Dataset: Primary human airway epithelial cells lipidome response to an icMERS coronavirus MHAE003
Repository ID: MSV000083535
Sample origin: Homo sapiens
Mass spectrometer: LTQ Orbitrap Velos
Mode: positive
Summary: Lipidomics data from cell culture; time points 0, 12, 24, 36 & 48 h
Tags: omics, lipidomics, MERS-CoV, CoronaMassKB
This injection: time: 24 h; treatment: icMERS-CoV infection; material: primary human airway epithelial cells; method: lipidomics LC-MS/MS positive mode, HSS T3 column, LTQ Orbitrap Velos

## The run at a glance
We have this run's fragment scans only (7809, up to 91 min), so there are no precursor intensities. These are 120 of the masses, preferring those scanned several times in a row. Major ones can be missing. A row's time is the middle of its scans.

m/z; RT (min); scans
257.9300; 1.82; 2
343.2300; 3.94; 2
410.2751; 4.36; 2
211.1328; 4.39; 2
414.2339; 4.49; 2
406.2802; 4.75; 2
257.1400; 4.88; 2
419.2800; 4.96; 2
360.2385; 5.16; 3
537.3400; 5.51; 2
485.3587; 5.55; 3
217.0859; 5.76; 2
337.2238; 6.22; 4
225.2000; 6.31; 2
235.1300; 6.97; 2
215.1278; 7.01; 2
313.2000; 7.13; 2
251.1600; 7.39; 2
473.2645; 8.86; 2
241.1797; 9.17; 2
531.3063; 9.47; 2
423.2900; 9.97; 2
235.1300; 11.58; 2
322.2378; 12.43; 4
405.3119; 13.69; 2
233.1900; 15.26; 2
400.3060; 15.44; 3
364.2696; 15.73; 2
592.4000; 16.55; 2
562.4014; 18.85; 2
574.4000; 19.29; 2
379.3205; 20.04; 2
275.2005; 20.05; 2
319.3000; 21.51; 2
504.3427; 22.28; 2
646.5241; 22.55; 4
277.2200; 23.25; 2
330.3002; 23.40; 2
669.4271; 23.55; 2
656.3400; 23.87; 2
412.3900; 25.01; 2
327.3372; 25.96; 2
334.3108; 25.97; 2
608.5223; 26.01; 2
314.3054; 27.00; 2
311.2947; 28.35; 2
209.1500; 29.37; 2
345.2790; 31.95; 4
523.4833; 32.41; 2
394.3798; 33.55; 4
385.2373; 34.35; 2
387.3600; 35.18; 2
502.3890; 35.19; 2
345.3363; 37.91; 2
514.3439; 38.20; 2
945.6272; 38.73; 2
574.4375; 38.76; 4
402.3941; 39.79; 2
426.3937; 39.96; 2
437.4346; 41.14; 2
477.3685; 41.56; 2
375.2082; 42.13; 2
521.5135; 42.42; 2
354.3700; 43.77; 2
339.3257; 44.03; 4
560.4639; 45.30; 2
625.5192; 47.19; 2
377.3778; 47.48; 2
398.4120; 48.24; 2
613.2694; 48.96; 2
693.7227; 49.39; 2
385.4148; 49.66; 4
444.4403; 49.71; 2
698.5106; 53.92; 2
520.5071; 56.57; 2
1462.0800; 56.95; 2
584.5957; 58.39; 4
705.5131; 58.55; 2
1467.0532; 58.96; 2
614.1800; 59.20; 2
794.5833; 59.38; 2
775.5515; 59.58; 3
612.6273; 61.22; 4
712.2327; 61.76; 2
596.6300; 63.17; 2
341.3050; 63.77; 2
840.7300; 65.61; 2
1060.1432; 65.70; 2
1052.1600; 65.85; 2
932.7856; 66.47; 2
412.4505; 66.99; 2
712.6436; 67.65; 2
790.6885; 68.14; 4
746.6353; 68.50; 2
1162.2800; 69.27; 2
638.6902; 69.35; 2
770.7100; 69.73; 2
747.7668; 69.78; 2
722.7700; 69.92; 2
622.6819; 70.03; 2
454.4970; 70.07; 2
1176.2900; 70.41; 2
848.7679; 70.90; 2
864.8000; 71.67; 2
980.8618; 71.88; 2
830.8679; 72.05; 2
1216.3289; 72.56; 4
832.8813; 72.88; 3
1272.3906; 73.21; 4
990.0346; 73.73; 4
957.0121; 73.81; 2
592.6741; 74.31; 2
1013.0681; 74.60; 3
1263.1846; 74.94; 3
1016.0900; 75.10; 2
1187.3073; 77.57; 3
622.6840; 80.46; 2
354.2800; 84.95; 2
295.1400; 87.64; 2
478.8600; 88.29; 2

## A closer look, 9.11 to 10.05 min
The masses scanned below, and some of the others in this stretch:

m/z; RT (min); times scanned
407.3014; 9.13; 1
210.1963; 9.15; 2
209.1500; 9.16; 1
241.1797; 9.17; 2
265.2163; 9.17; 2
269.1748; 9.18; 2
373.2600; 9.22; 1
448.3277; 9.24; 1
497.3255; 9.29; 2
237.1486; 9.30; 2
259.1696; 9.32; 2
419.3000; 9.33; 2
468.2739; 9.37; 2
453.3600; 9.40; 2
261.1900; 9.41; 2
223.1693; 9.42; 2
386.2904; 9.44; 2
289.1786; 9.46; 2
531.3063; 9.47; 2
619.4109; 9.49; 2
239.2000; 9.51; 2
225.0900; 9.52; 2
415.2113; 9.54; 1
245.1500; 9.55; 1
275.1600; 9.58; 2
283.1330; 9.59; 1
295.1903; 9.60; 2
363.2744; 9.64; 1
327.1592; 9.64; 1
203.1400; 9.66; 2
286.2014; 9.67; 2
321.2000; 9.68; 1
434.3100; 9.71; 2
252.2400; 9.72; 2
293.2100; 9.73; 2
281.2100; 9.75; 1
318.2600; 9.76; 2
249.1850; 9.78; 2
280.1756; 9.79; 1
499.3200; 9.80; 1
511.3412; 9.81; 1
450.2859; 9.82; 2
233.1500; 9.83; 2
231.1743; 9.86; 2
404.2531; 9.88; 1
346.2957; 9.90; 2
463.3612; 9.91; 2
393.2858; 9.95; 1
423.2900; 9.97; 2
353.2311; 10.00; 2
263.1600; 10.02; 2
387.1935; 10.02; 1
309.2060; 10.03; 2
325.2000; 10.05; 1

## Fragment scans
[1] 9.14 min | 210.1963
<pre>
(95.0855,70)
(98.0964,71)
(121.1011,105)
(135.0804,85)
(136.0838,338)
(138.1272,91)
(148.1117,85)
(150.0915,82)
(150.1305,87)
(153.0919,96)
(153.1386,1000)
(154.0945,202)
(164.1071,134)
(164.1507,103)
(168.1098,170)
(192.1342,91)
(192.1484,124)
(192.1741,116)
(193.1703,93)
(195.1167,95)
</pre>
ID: Best ion formula, uncertain: C12H24N3+.

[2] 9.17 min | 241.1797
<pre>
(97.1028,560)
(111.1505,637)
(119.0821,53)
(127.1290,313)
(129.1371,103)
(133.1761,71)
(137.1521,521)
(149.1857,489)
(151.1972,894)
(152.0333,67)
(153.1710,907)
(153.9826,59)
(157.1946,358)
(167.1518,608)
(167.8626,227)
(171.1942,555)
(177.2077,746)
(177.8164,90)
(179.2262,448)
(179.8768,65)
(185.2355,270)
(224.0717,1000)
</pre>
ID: Ion formula C14H25O3+; adduct and structure open. This scan alone may not settle the call. Some main peaks are unassigned, so the spectrum may be mixed.

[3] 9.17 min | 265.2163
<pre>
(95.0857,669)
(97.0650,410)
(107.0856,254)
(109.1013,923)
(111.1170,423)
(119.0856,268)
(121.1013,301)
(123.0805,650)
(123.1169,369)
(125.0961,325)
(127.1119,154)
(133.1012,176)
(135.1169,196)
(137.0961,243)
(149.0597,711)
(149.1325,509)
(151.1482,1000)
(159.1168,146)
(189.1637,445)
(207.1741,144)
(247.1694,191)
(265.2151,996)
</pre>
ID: Ion formula C17H29O2+; adduct and structure open.
Peak formulas, by exact mass: 95.0857 = C7H11+ | 97.0650 = C6H9O+ | 107.0856 = C8H11+ | 109.1013 = C8H13+ | 111.1170 = C8H15+ | 119.0856 = C9H11+ | 121.1013 = C9H13+ | 123.0805 = C8H11O+ | 123.1169 = C9H15+ | 125.0961 = C8H13O+ | 127.1119 = C8H15O+ | 133.1012 = C10H13+ | 135.1169 = C10H15+ | 137.0961 = C9H13O+ | 149.1325 = C11H17+ | 151.1482 = C11H19+ | 189.1637 = C14H21+ loss of C3H8O2 | 207.1741 = C14H23O+ loss of C3H6O | 265.2151 = precursor

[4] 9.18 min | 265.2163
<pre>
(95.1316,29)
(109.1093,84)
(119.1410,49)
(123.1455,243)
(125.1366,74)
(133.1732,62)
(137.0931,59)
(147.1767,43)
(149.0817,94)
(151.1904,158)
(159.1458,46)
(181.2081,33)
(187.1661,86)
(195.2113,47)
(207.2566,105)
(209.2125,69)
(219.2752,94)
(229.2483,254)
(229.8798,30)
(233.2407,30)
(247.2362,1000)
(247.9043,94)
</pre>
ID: Ion formula C17H29O2+; adduct and structure open. This scan alone may not settle the call. Some main peaks are unassigned, so the spectrum may be mixed.

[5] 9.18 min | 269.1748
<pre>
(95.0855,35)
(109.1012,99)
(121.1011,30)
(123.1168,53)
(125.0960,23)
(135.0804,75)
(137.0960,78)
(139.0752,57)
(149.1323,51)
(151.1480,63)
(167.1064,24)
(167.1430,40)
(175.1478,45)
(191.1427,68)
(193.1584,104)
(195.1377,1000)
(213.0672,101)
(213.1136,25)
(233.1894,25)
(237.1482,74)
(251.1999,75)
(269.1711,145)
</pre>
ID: Likely formula C15H24O4 ([M+H]+, ion C15H25O4+).
Peak formulas, by exact mass: 109.1012 = C8H13+ | 123.1168 = C9H15+ | 135.0804 = C9H11O+ | 137.0960 = C9H13O+ | 139.0752 = C8H11O2+ | 149.1323 = C11H17+ | 151.1480 = C11H19+ | 175.1478 = C13H19+ loss of C2H6O4 | 191.1427 = C13H19O+ loss of C2H6O3 | 193.1584 = C13H21O+ loss of C2H4O3 | 195.1377 = C12H19O2+ loss of C3H6O2 | 237.1482 = C14H21O3+ loss of CH4O

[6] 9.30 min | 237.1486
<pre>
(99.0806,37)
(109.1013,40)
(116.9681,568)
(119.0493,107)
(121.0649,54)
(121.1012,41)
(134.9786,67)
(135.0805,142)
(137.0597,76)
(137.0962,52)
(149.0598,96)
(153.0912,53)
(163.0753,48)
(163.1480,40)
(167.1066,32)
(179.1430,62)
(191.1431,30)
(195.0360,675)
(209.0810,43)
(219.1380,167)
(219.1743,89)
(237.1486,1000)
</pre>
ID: Likely formula C14H20O3 ([M+H]+, ion C14H21O3+).

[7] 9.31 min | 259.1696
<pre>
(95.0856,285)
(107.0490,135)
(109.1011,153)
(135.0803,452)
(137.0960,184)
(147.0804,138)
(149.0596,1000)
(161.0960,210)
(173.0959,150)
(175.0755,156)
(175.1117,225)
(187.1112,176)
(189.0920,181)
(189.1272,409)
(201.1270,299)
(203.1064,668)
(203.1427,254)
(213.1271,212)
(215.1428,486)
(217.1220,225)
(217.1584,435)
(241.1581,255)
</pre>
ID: Formula only (level 4): ion C17H23O2+; adduct uncertain.
Peak formulas, by exact mass: 95.0856 = C7H11+ | 107.0490 = C7H7O+ | 109.1011 = C8H13+ | 135.0803 = C9H11O+ | 137.0960 = C9H13O+ | 147.0804 = C10H11O+ | 149.0596 = C9H9O2+ | 161.0960 = C11H13O+ loss of C6H10O | 173.0959 = C12H13O+ loss of C5H10O | 175.0755 = C11H11O2+ loss of C6H12 | 175.1117 = C12H15O+ loss of C5H8O | 187.1112 = C13H15O+ loss of C4H8O | 189.0920 = C12H13O2+ loss of C5H10 | 189.1272 = C13H17O+ loss of C4H6O | 201.1270 = C14H17O+ loss of C3H6O | 203.1064 = C13H15O2+ loss of C4H8 | 203.1427 = C14H19O+ loss of C3H4O | 213.1271 = C15H17O+ loss of C2H6O | 215.1428 = C15H19O+ loss of C2H4O | 217.1220 = C14H17O2+ loss of C3H6 | 217.1584 = C15H21O+ loss of C2H2O | 241.1581 = C17H21O+ loss of H2O

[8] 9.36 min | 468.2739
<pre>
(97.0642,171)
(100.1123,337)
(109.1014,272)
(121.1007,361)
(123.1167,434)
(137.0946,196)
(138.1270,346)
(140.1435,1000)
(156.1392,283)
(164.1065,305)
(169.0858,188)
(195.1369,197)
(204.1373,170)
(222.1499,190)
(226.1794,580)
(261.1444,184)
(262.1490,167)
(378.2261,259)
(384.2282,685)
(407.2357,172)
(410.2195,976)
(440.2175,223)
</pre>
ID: By mass alone: 156.1392 C9H18NO+, 140.1435 C9H18N+, 138.1270 C9H16N+, 123.1167 C9H15+, 121.1007 C9H13+, 109.1014 C8H13+, 100.1123 C6H14N+.

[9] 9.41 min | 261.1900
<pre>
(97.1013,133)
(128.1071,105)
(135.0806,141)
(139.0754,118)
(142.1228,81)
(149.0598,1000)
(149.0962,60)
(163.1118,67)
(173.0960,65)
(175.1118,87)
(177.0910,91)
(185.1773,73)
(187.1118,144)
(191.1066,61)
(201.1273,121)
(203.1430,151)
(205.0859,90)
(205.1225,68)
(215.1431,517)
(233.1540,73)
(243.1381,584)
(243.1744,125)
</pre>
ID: By mass alone: 97.1013 C7H13+.

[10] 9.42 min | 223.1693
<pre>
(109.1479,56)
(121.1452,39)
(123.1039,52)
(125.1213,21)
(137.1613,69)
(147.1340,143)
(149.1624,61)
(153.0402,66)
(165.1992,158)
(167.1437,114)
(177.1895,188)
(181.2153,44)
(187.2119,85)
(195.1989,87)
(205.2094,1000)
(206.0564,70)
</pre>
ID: Ion formula C14H23O2+; adduct and structure open. This scan alone may not settle the call. Some main peaks are unassigned, so the spectrum may be mixed.

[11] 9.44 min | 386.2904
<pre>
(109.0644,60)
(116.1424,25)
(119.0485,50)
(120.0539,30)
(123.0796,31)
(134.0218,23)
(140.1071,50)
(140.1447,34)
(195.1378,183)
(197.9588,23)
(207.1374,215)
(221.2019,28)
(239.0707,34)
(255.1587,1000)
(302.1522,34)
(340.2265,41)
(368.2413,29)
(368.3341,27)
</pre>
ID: Formula candidates: C21H40NO5+, score 0.65. Under C21H40NO5+: fragment formulas: 255.1587 C14H23O4+, 207.1374 C13H19O2+, 195.1378 C12H19O2+, 140.1071 C8H14NO+, 119.0485 C8H7O+, 109.0644 C7H9O+.

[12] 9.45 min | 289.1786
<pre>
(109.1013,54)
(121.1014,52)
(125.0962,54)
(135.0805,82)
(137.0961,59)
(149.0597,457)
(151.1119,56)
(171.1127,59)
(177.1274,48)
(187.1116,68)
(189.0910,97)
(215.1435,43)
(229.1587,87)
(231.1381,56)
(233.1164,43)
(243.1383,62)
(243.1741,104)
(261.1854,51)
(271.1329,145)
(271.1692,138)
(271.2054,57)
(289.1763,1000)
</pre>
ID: Precursor loses H2O to 271.1692, CH2O2 to 243.1741, C2H6O to 243.1383, C2H4O2 to 229.1587. By mass alone: 121.1014 C9H13+, 109.1013 C8H13+.

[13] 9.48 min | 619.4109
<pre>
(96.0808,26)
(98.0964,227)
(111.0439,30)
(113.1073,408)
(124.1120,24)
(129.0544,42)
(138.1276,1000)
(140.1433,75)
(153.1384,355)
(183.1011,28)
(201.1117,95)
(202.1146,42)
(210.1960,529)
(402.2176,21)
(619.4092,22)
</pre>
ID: By mass alone: 153.1384 C9H17N2+, 140.1433 C9H18N+, 138.1276 C9H16N+, 113.1073 C6H13N2+, 98.0964 C6H12N+.

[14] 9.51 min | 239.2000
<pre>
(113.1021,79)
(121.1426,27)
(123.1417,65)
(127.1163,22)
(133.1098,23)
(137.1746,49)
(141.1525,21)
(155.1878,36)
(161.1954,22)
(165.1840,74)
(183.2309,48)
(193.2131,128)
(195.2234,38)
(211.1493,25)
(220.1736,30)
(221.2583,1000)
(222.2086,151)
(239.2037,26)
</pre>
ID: Best ion formula, uncertain: C15H27O2+. This scan alone may not settle the call. Some main peaks are unassigned, so the spectrum may be mixed.

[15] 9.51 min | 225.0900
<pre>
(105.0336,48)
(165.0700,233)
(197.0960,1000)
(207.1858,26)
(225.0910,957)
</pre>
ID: Tentatively methyl 2-hydroxy-2,2-diphenylacetate, COC(=O)C(O)(c1ccccc1)c1ccccc1 (C15H14O3, [M+H-H2O]+).
Chance of each structure for C15H14O3 [M+H-H2O]+: 69% methyl 2-hydroxy-2,2-diphenylacetate, COC(=O)C(O)(c1ccccc1)c1ccccc1 | 31% none of these
Peak formulas, by exact mass: 105.0336 = C7H5O+ | 165.0700 = C13H9+ loss of C2H4O2 | 197.0960 = C14H13O+ loss of CO | 225.0910 = precursor

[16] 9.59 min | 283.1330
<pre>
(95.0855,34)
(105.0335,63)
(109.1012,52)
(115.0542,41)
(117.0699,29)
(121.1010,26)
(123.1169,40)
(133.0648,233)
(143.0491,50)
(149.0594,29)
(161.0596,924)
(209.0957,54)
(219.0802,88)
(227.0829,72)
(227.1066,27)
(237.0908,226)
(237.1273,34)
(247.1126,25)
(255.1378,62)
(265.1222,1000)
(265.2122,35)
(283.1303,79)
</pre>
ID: Ion formula C18H19O3+; adduct and structure open.
Peak formulas, by exact mass: 105.0335 = C7H5O+ | 109.1012 = C8H13+ | 115.0542 = C9H7+ | 133.0648 = C9H9O+ | 143.0491 = C10H7O+ | 161.0596 = C10H9O2+ | 209.0957 = C15H13O+ loss of C3H6O2 | 219.0802 = C16H11O+ | 237.0908 = C16H13O2+ loss of C2H6O | 255.1378 = C17H19O2+ loss of CO | 265.1222 = C18H17O2+ loss of H2O | 283.1303 = precursor

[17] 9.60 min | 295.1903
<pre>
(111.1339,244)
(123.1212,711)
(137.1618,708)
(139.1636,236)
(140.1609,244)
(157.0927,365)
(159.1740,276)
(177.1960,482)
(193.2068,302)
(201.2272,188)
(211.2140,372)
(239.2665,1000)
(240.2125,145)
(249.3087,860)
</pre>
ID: Ion formula C17H27O4+; adduct and structure open. This scan alone may not settle the call. Some main peaks are unassigned, so the spectrum may be mixed.

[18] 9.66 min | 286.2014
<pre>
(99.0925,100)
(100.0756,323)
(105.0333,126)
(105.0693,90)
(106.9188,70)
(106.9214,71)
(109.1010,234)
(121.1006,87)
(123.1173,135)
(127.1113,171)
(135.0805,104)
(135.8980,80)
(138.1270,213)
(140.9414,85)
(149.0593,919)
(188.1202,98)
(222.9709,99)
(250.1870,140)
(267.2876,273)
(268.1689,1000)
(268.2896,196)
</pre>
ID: By mass alone: 138.1270 C9H16N+, 123.1173 C9H15+, 121.1006 C9H13+, 109.1010 C8H13+, 99.0925 C5H11N2+.

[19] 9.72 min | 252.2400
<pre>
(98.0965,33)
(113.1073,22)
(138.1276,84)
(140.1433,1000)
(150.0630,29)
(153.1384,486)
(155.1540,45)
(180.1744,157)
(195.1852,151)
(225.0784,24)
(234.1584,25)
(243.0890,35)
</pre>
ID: Likely formula C15H29N3 ([M+H]+, ion C15H30N3+).
Peak formulas, by exact mass: 138.1276 = C9H16N+ | 140.1433 = C9H18N+ | 153.1384 = C9H17N2+ loss of C6H13N | 155.1540 = C9H19N2+ loss of C6H11N | 180.1744 = C12H22N+ loss of C3H8N2 | 195.1852 = C12H23N2+ loss of C3H7N

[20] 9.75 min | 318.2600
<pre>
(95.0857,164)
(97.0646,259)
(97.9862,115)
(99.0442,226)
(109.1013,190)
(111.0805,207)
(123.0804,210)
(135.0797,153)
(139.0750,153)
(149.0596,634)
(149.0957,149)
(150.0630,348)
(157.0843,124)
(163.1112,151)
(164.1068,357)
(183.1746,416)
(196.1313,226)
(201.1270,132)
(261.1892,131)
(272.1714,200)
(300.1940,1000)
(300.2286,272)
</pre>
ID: By mass alone: 109.1013 C8H13+, 95.0857 C7H11+.

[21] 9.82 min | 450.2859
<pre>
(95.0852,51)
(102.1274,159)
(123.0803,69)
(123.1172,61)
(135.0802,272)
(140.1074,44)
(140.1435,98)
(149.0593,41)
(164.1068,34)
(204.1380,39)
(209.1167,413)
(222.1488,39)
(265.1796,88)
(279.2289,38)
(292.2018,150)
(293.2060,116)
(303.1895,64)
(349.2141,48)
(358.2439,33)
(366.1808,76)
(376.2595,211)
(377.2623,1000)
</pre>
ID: By mass alone: 140.1435 C9H18N+, 123.1172 C9H15+, 102.1274 C6H16N+, 95.0852 C7H11+.

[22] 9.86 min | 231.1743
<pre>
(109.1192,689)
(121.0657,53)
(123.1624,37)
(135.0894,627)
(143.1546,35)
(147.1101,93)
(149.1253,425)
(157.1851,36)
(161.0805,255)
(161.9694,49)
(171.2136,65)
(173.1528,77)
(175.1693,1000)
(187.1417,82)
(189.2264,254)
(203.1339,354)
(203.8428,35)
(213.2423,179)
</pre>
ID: Ion formula C16H23O+; adduct and structure open. This scan alone may not settle the call. Some main peaks are unassigned, so the spectrum may be mixed.

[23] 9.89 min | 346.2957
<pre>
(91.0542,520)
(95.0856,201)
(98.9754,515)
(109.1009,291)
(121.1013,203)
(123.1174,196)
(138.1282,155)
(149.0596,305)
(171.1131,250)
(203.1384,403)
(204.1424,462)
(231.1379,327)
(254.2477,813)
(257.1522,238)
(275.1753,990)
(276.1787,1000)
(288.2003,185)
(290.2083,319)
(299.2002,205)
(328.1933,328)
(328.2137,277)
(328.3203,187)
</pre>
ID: By mass alone: 138.1282 C9H16N+, 123.1174 C9H15+, 121.1013 C9H13+, 109.1009 C8H13+, 95.0856 C7H11+, 91.0542 C7H7+.

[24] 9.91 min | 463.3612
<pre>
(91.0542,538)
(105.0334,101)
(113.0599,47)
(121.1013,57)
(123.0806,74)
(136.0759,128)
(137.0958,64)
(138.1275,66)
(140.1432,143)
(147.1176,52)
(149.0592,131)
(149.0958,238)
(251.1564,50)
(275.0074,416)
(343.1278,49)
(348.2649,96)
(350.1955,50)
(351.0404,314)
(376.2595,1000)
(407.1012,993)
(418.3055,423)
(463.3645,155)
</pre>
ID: Precursor loses C2H7N to 418.3055. By mass alone: 147.1176 C11H15+, 140.1432 C9H18N+, 138.1275 C9H16N+, 121.1013 C9H13+, 91.0542 C7H7+.

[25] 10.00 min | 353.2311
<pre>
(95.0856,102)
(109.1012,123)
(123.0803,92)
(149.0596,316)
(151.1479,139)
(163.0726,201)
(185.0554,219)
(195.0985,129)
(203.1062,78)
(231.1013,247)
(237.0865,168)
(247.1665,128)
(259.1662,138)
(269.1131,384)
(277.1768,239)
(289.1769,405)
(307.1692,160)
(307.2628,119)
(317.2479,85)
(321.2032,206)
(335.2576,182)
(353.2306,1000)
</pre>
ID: By mass alone: 151.1479 C11H19+, 109.1012 C8H13+, 95.0856 C7H11+.

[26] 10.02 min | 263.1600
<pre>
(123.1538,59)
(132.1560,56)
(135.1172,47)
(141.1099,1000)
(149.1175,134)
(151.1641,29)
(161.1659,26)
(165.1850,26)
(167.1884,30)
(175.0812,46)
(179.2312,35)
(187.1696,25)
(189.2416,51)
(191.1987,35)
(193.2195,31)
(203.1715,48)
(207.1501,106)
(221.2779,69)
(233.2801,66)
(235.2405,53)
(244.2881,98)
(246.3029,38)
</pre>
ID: Best ion formula, uncertain: C14H24NaO3+. Another ion of the same compound would help confirm this. Some main peaks are unassigned, so the spectrum may be mixed.

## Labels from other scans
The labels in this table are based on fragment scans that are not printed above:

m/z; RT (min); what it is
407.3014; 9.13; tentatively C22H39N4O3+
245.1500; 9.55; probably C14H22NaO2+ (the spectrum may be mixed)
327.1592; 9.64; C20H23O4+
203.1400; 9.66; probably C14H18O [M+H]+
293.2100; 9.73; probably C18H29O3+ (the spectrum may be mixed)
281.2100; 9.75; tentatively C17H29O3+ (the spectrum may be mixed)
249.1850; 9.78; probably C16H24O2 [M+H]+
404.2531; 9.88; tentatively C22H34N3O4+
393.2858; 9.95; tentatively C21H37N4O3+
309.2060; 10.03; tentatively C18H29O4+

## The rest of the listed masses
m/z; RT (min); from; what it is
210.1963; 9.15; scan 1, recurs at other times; tentatively C12H24N3+ (perhaps background, or a peak's tail)
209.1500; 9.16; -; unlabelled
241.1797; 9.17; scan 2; probably C14H25O3+ (the spectrum may be mixed)
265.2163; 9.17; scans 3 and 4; C17H29O2+
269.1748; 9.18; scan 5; probably C15H24O4 [M+H]+
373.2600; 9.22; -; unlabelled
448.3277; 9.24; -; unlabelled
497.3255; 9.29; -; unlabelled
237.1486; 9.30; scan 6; probably C14H20O3 [M+H]+
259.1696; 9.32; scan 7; C17H23O2+
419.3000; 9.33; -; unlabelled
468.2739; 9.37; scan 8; unlabelled
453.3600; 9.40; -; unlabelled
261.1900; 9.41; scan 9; unlabelled
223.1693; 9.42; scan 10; probably C14H23O2+ (the spectrum may be mixed)
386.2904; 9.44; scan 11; unlabelled
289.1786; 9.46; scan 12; unlabelled
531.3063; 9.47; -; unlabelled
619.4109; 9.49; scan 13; unlabelled
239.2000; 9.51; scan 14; tentatively C15H27O2+ (the spectrum may be mixed)
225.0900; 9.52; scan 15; tentatively methyl 2-hydroxy-2,2-diphenylacetate, C15H14O3 [M+H-H2O]+
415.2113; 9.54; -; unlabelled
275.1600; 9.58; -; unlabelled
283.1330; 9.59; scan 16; C18H19O3+
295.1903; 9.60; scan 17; probably C17H27O4+ (the spectrum may be mixed)
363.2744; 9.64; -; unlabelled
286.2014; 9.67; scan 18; unlabelled
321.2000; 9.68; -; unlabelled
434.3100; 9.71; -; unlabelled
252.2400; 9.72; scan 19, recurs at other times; probably C15H29N3 [M+H]+ (perhaps background, or a peak's tail)
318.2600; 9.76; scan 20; unlabelled
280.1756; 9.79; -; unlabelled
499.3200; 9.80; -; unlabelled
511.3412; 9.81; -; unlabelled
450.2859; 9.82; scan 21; unlabelled
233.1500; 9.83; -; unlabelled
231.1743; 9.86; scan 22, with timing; probably [M+H-H2O]+ of the molecule that gives 249.1850 (C16H24O2)
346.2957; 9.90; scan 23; unlabelled
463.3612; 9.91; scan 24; unlabelled
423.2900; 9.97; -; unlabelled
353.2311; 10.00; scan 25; unlabelled
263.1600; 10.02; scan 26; tentatively C14H24NaO3+ (the spectrum may be mixed)
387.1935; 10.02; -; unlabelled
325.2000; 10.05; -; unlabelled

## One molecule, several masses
- At 9.78 min, 2 masses probably come from one molecule, C16H24O2: 249.1850 [M+H]+ and 231.1743 [M+H-H2O]+.